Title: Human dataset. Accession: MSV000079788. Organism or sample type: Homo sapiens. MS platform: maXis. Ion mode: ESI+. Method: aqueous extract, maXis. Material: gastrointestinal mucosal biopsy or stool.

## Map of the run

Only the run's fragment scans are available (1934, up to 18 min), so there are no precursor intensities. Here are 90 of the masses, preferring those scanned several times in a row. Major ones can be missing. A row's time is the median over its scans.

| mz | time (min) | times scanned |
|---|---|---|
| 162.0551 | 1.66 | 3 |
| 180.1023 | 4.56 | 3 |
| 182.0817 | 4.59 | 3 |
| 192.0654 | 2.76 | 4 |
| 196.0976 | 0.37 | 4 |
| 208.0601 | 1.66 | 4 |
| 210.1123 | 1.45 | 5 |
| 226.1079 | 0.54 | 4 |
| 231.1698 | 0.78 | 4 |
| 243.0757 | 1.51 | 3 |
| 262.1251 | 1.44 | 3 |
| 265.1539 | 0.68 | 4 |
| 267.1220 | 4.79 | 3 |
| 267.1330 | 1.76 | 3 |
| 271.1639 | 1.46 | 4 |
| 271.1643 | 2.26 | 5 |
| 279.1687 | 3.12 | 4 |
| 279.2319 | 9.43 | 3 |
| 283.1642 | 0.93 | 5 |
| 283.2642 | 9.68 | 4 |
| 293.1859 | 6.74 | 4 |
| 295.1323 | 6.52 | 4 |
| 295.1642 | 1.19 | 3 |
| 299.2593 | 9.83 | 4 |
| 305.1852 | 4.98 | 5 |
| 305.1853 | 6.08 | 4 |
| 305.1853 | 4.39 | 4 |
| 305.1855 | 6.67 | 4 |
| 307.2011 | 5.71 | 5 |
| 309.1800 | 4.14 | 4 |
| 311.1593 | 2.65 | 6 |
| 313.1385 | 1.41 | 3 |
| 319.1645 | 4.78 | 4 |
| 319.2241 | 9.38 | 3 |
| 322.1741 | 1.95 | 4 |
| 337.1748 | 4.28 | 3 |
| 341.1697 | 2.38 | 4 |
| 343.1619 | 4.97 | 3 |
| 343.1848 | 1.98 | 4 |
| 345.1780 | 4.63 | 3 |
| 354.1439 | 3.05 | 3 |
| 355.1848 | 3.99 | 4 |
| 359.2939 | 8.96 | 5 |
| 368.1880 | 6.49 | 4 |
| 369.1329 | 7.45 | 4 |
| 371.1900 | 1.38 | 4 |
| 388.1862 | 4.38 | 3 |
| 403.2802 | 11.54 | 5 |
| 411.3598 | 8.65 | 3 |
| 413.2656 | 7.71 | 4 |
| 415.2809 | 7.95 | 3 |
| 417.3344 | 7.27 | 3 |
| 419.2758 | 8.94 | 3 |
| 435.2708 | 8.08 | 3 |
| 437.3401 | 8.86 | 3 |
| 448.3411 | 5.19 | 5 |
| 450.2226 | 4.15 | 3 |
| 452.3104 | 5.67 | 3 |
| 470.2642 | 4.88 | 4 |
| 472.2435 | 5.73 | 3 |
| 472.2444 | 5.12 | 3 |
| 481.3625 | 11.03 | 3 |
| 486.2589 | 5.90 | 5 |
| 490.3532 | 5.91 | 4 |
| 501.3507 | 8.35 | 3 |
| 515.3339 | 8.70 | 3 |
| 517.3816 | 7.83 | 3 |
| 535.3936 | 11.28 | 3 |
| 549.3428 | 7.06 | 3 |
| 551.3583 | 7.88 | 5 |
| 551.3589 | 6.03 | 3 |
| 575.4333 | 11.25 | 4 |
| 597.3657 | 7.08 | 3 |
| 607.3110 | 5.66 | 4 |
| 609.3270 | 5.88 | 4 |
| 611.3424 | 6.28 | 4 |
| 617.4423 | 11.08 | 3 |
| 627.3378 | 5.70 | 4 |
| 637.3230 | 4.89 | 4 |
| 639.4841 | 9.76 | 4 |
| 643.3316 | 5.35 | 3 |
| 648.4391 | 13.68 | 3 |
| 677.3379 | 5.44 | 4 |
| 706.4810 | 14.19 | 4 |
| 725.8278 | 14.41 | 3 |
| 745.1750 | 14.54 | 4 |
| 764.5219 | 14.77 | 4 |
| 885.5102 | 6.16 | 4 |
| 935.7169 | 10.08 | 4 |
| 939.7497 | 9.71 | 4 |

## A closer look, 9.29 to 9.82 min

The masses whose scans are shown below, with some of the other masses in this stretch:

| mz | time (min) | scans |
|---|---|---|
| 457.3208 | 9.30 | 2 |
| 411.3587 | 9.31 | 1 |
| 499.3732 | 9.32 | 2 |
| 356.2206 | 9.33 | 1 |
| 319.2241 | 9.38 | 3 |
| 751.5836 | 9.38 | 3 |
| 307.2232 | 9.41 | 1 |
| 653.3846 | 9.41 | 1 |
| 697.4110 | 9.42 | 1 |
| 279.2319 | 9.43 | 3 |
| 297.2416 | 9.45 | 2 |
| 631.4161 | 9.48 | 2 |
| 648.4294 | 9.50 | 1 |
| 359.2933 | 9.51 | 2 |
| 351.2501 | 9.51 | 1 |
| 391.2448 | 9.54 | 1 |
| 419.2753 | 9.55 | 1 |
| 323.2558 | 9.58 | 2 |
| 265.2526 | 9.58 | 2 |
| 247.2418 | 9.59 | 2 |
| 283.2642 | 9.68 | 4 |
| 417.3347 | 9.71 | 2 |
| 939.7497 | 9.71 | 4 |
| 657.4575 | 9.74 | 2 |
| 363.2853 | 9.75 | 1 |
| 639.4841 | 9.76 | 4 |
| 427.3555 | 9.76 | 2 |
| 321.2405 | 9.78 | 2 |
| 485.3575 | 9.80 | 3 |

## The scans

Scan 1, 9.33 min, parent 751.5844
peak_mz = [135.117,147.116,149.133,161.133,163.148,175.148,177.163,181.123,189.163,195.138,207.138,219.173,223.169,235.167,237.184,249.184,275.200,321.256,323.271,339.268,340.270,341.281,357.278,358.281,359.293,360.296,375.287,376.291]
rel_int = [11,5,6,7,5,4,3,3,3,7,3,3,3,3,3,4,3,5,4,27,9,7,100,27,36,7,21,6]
Likely formula C48H78O6 ([M+H]+, ion C48H79O6+).
Candidates for C48H78O6 [M+H]+, with the chance of each:
CC(CCC(=O)O)C1CCC2C3CCC4CC(OC(=O)CCC(C)C5CCC6C7CC(O)C8CC(O)CCC8(C)C7CCC56C)CCC4(C)C3CCC12C: 12%
CC(CCC(=O)OC1CCC2(C)C(CCC3C2CC(O)C2(C)C(C(C)CCC(=O)O)CCC32)C1)C1CCC2C3CCC4CC(O)CCC4(C)C3CCC12C: 9%
CC(CCC(=O)O)C1CCC2C3CCC4CC(OC(=O)CCC(C)C5CCC6C7CCC8CC(O)CCC8(C)C7CC(O)C56C)CCC4(C)C3CCC12C: 8%
CC(CCC(=O)OC1CCC2(C)C(C1)CC(O)C1C2CCC2(C)C(C(C)CCC(=O)O)CCC12)C1CCC2C3CCC4CC(O)CCC4(C)C3CCC12C (in silico): 6%
CC(CCC(=O)O)C1CCC2C3CCC4CC(OC(=O)CCC(C)C5CCC6C7C(O)CC8CC(O)CCC8(C)C7CCC56C)CCC4(C)C3CCC12C: 5%
other: 60%
Peak formulas, by exact mass:
135.117 C10H15+
147.116 C11H15+
149.133 C11H17+
161.133 C12H17+
163.148 C12H19+
175.148 C13H19+
195.138 C12H19O2+
321.256 C24H33+
323.271 C24H35+
339.268 C24H35O+
341.281 C24H37O+
357.278 C24H37O2+
359.293 C24H39O2+
375.287 C24H39O3+

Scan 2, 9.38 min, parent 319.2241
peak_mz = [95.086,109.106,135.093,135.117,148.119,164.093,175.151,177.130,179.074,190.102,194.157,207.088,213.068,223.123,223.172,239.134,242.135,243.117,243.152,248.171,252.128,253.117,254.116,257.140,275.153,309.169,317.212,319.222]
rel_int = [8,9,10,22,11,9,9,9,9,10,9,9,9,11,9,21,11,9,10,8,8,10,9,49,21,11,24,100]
Tentative composition C18H32NaO3+. Another ion of the same compound would help confirm this.

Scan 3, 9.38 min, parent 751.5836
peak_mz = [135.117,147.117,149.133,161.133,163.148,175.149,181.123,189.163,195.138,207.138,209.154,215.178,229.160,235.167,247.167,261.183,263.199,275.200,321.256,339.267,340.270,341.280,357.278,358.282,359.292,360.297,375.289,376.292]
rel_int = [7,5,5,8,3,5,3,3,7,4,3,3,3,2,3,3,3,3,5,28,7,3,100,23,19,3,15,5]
Likely formula C48H78O6 ([M+H]+, ion C48H79O6+). Class: Steroids and steroid derivatives.
Candidates for C48H78O6 [M+H]+, with the chance of each:
CC(CCC(=O)O)C1CCC2C3CCC4CC(OC(=O)CCC(C)C5CCC6C7CC(O)C8CC(O)CCC8(C)C7CCC56C)CCC4(C)C3CCC12C: 12%
CC(CCC(=O)OC1CCC2(C)C(CCC3C2CC(O)C2(C)C(C(C)CCC(=O)O)CCC32)C1)C1CCC2C3CCC4CC(O)CCC4(C)C3CCC12C: 9%
CC(CCC(=O)O)C1CCC2C3CCC4CC(OC(=O)CCC(C)C5CCC6C7CCC8CC(O)CCC8(C)C7CC(O)C56C)CCC4(C)C3CCC12C: 8%
CC(CCC(=O)OC1CCC2(C)C(C1)CC(O)C1C2CCC2(C)C(C(C)CCC(=O)O)CCC12)C1CCC2C3CCC4CC(O)CCC4(C)C3CCC12C (in silico): 6%
CC(CCC(=O)O)C1CCC2C3CCC4CC(OC(=O)CCC(C)C5CCC6C7C(O)CC8CC(O)CCC8(C)C7CCC56C)CCC4(C)C3CCC12C: 5%
other: 60%
Peak formulas, by exact mass:
135.117 C10H15+
147.117 C11H15+
149.133 C11H17+
161.133 C12H17+
175.149 C13H19+
195.138 C12H19O2+
321.256 C24H33+
339.267 C24H35O+
357.278 C24H37O2+
359.292 C24H39O2+
375.289 C24H39O3+

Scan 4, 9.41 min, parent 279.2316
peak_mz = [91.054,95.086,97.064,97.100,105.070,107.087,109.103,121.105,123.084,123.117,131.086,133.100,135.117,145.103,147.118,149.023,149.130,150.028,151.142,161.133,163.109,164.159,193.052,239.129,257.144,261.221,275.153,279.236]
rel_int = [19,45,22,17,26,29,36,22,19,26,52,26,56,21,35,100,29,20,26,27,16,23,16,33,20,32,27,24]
Ion formula C18H31O2+; adduct and structure open. Some main peaks are unassigned, so the spectrum may be mixed.

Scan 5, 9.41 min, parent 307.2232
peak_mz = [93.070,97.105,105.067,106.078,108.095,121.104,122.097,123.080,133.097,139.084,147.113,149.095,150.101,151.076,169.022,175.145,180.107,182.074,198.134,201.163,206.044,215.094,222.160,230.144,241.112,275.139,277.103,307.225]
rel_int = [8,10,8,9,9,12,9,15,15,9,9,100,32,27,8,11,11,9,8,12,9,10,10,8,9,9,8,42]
Fragments with one fitting formula: 122.097 C8H12N+, 93.070 C7H9+. No confident formula. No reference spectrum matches.

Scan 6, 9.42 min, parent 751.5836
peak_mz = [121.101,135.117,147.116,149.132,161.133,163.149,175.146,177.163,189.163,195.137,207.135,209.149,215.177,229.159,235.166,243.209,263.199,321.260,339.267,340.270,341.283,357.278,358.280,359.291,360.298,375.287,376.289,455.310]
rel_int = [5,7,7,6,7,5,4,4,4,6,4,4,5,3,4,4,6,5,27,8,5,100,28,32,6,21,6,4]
Likely formula C48H78O6 ([M+H]+, ion C48H79O6+).
Candidates for C48H78O6 [M+H]+, with the chance of each:
CC(CCC(=O)O)C1CCC2C3CCC4CC(OC(=O)CCC(C)C5CCC6C7CC(O)C8CC(O)CCC8(C)C7CCC56C)CCC4(C)C3CCC12C: 12%
CC(CCC(=O)OC1CCC2(C)C(CCC3C2CC(O)C2(C)C(C(C)CCC(=O)O)CCC32)C1)C1CCC2C3CCC4CC(O)CCC4(C)C3CCC12C: 9%
CC(CCC(=O)O)C1CCC2C3CCC4CC(OC(=O)CCC(C)C5CCC6C7CCC8CC(O)CCC8(C)C7CC(O)C56C)CCC4(C)C3CCC12C: 8%
CC(CCC(=O)OC1CCC2(C)C(C1)CC(O)C1C2CCC2(C)C(C(C)CCC(=O)O)CCC12)C1CCC2C3CCC4CC(O)CCC4(C)C3CCC12C (in silico): 6%
CC(CCC(=O)O)C1CCC2C3CCC4CC(OC(=O)CCC(C)C5CCC6C7C(O)CC8CC(O)CCC8(C)C7CCC56C)CCC4(C)C3CCC12C: 5%
other: 60%
Peak formulas, by exact mass:
121.101 C9H13+
135.117 C10H15+
147.116 C11H15+
149.132 C11H17+
161.133 C12H17+
163.149 C12H19+
195.137 C12H19O2+
263.199 C17H27O2+
321.260 C24H33+
339.267 C24H35O+
341.283 C24H37O+
357.278 C24H37O2+
375.287 C24H39O3+

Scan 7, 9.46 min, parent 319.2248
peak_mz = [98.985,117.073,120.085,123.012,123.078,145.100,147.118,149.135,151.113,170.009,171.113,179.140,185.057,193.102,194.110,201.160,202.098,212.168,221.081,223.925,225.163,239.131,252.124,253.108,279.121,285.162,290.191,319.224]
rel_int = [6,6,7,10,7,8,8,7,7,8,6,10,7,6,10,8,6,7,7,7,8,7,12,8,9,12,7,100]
Ion formula C18H32NaO3+; adduct and structure open. Another ion of the same compound would help confirm this.

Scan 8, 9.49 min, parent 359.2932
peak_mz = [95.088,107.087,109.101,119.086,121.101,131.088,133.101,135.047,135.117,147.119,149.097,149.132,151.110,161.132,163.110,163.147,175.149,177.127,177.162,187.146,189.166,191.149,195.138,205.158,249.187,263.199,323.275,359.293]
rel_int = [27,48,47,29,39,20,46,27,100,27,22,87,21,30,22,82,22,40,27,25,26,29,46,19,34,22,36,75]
[M+H-H2O]+ of C24H40O3; a weak lead is Lithocholic acid, CC(CCC(=O)O)C1CCC2C3CCC4CC(O)CCC4(C)C3CCC12C or something close to it.
Candidates for C24H40O3 [M+H-H2O]+, with the chance of each:
Lithocholic acid, CC(CCC(=O)O)C1CCC2C3CCC4CC(O)CCC4(C)C3CCC12C: 47%
CC(CCC(=O)O)C1CCC2C3CCC4CCCC(O)C4(C)C3CCC12C: 4%
CC(CCC1CCC2C3CCC4CC(O)CCC4(C)C3CCC12C)C(=O)O: 3%
other: 46%
Peak formulas, by exact mass:
109.101 C8H13+
119.086 C9H11+
121.101 C9H13+
133.101 C10H13+
135.117 C10H15+
149.097 C10H13O+
149.132 C11H17+
161.132 C12H17+
163.147 C12H19+
175.149 C13H19+
177.127 C12H17O+
195.138 C12H19O2+
205.158 C14H21O+
263.199 C17H27O2+ (loss of C7H12)
323.275 C24H35+ (loss of 2 H2O)
359.293 C24H39O2+ (precursor)

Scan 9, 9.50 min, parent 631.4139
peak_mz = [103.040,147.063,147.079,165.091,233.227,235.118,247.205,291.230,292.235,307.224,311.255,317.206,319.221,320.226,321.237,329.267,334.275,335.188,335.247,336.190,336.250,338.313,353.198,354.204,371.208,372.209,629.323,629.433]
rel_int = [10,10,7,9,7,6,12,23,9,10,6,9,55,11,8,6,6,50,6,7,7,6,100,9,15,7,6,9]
Fragments with one fitting formula: 103.040 C4H7O3+. No confident formula. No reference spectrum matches.

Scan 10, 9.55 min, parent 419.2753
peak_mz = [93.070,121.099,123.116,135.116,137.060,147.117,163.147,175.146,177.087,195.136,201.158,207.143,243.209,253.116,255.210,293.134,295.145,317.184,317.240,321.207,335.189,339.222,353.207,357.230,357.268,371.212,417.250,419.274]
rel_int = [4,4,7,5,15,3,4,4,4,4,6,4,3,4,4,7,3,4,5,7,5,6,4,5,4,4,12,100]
Fragments with one fitting formula: 147.117 C11H15+, 93.070 C7H9+. No confident formula. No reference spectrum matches.

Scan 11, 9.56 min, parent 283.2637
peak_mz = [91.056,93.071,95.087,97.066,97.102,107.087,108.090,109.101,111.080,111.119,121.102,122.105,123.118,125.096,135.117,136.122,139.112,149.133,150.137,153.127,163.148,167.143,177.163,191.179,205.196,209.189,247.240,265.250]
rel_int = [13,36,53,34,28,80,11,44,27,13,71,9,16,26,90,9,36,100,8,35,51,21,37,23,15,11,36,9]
Tentative composition C18H35O2+. Another ion of the same compound would help confirm this.
Peak formulas, by exact mass:
95.087 C7H11+
97.066 C6H9O+
97.102 C7H13+
107.087 C8H11+
109.101 C8H13+
111.080 C7H11O+
121.102 C9H13+
125.096 C8H13O+
135.117 C10H15+
139.112 C9H15O+
149.133 C11H17+
153.127 C10H17O+
167.143 C11H19O+
205.196 C15H25+
209.189 C14H25O+ (loss of C4H10O)

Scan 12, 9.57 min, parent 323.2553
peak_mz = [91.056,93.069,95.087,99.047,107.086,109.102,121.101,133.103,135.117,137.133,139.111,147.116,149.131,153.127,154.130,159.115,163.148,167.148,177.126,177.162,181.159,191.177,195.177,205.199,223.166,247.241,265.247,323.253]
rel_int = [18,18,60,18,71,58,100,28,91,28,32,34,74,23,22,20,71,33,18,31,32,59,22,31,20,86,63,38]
Tentative composition C18H36NaO3+.
Candidates for C18H36O3 [M+Na]+, with the chance of each:
18-hydroxyoctadecanoic acid, O=C(O)CCCCCCCCCCCCCCCCCO: 24%
10(S)-Hydroxyoctadecanoic acid, CCCCCCCCC(O)CCCCCCCCC(=O)O: 11%
9-hydroxy-octadecanoate, CCCCCCCCCC(O)CCCCCCCC(=O)O: 4%
11-Hydroxystearic acid, CCCCCCCC(O)CCCCCCCCCC(=O)O: 4%
other: 57%
Peak formulas, by exact mass:
93.069 C7H9+
95.087 C7H11+
107.086 C8H11+
109.102 C8H13+
121.101 C9H13+
135.117 C10H15+
137.133 C10H17+
139.111 C9H15O+
147.116 C11H15+
153.127 C10H17O+
163.148 C12H19+
177.126 C10H18NaO+
181.159 C12H21O+
223.166 C12H24NaO2+
323.253 C18H36NaO3+ (precursor)

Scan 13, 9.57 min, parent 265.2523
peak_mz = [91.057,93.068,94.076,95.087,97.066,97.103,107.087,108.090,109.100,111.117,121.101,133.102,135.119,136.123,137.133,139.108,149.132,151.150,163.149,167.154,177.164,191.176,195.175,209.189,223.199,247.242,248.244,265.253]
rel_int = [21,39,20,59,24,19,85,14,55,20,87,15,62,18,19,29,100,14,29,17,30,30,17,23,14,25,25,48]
Tentative composition C18H33O+.
Peak formulas, by exact mass:
95.087 C7H11+
97.066 C6H9O+
107.087 C8H11+
109.100 C8H13+
111.117 C8H15+
121.101 C9H13+
133.102 C10H13+
137.133 C10H17+
149.132 C11H17+
163.149 C12H19+
177.164 C13H21+ (loss of C5H12O)
195.175 C13H23O+ (loss of C5H10)
209.189 C14H25O+ (loss of C4H8)
247.242 C18H31+ (loss of H2O)
265.253 C18H33O+ (precursor)

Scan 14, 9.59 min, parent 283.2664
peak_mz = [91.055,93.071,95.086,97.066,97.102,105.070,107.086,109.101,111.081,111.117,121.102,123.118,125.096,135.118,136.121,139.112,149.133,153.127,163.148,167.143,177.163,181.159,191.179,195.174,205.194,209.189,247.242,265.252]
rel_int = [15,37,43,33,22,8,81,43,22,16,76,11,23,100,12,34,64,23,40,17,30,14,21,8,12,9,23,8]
No confident formula. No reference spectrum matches.

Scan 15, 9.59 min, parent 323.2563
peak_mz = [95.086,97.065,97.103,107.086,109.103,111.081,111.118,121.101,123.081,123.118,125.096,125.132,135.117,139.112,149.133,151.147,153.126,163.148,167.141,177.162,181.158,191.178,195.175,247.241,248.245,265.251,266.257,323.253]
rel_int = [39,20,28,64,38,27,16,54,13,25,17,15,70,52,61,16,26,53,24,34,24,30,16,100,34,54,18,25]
Tentative composition C18H36NaO3+.
Candidates for C18H36O3 [M+Na]+, with the chance of each:
18-hydroxyoctadecanoic acid, O=C(O)CCCCCCCCCCCCCCCCCO: 24%
10(S)-Hydroxyoctadecanoic acid, CCCCCCCCC(O)CCCCCCCCC(=O)O: 11%
9-hydroxy-octadecanoate, CCCCCCCCCC(O)CCCCCCCC(=O)O: 4%
11-Hydroxystearic acid, CCCCCCCC(O)CCCCCCCCCC(=O)O: 4%
other: 57%
Peak formulas, by exact mass:
95.086 C7H11+
97.065 C6H9O+
107.086 C8H11+
111.081 C7H11O+
121.101 C9H13+
123.081 C8H11O+
125.096 C8H13O+
125.132 C9H17+
135.117 C10H15+
139.112 C9H15O+
149.133 C11H17+
151.147 C11H19+
153.126 C10H17O+
163.148 C12H19+
167.141 C9H20NaO+
181.158 C12H21O+
195.175 C13H23O+
323.253 C18H36NaO3+ (precursor)

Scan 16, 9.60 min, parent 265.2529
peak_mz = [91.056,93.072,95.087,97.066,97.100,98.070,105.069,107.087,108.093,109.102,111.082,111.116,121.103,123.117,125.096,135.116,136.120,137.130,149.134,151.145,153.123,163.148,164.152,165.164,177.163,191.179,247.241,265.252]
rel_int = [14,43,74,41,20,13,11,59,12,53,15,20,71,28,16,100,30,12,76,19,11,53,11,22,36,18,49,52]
Tentative composition C18H33O+.

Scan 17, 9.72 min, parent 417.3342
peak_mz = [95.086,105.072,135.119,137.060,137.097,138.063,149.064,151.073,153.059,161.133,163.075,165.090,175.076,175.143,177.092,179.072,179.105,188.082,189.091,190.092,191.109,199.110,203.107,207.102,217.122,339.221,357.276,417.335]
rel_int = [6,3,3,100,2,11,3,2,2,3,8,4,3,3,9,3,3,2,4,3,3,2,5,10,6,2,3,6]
Tentative composition C27H45O3+.
Peak formulas, by exact mass:
95.086 C7H11+
137.060 C8H9O2+
163.075 C10H11O2+
165.090 C10H13O2+
177.092 C11H13O2+
203.107 C13H15O2+
207.102 C12H15O3+
217.122 C14H17O2+
417.335 C27H45O3+ (precursor)

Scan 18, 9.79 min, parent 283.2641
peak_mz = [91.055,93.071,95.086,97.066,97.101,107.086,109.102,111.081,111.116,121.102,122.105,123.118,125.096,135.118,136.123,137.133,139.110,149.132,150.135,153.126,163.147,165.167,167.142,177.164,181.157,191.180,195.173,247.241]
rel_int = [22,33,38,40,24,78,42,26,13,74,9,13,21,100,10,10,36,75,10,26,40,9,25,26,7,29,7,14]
Tentative composition C18H35O2+. A better scan would help confirm this.
Peak formulas, by exact mass:
91.055 C7H7+
93.071 C7H9+
95.086 C7H11+
97.066 C6H9O+
97.101 C7H13+
107.086 C8H11+
109.102 C8H13+
111.081 C7H11O+
111.116 C8H15+
121.102 C9H13+
123.118 C9H15+
125.096 C8H13O+
135.118 C10H15+
137.133 C10H17+
149.132 C11H17+
167.142 C11H19O+
195.173 C13H23O+ (loss of C5H12O)
247.241 C18H31+ (loss of 2 H2O)

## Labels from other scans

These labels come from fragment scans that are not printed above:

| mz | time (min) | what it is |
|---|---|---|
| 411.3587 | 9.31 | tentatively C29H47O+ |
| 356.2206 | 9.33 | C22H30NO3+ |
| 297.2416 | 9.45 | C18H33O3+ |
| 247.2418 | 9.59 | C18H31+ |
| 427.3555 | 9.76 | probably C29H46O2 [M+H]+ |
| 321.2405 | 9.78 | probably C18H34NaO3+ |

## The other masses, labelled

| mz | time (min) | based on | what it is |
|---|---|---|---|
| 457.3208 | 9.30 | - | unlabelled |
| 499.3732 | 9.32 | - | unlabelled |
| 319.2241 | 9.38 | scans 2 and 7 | tentatively C18H32NaO3+ |
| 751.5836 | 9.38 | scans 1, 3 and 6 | probably C48H78O6 [M+H]+ |
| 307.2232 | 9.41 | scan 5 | unlabelled |
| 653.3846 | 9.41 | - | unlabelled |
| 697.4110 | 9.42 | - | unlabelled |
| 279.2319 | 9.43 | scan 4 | probably C18H31O2+ (the spectrum may be mixed) |
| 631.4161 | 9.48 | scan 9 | unlabelled |
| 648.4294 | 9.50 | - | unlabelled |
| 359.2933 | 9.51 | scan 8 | tentatively Lithocholic acid or an isomer, C24H40O3 [M+H-H2O]+ |
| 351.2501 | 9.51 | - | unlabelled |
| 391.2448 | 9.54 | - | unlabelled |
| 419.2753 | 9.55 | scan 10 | unlabelled |
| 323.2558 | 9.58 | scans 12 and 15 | tentatively C18H36NaO3+ |
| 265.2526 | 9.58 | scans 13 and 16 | tentatively C18H33O+ |
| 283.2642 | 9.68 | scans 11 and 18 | tentatively C18H35O2+ |
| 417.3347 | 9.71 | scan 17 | tentatively C27H45O3+ |
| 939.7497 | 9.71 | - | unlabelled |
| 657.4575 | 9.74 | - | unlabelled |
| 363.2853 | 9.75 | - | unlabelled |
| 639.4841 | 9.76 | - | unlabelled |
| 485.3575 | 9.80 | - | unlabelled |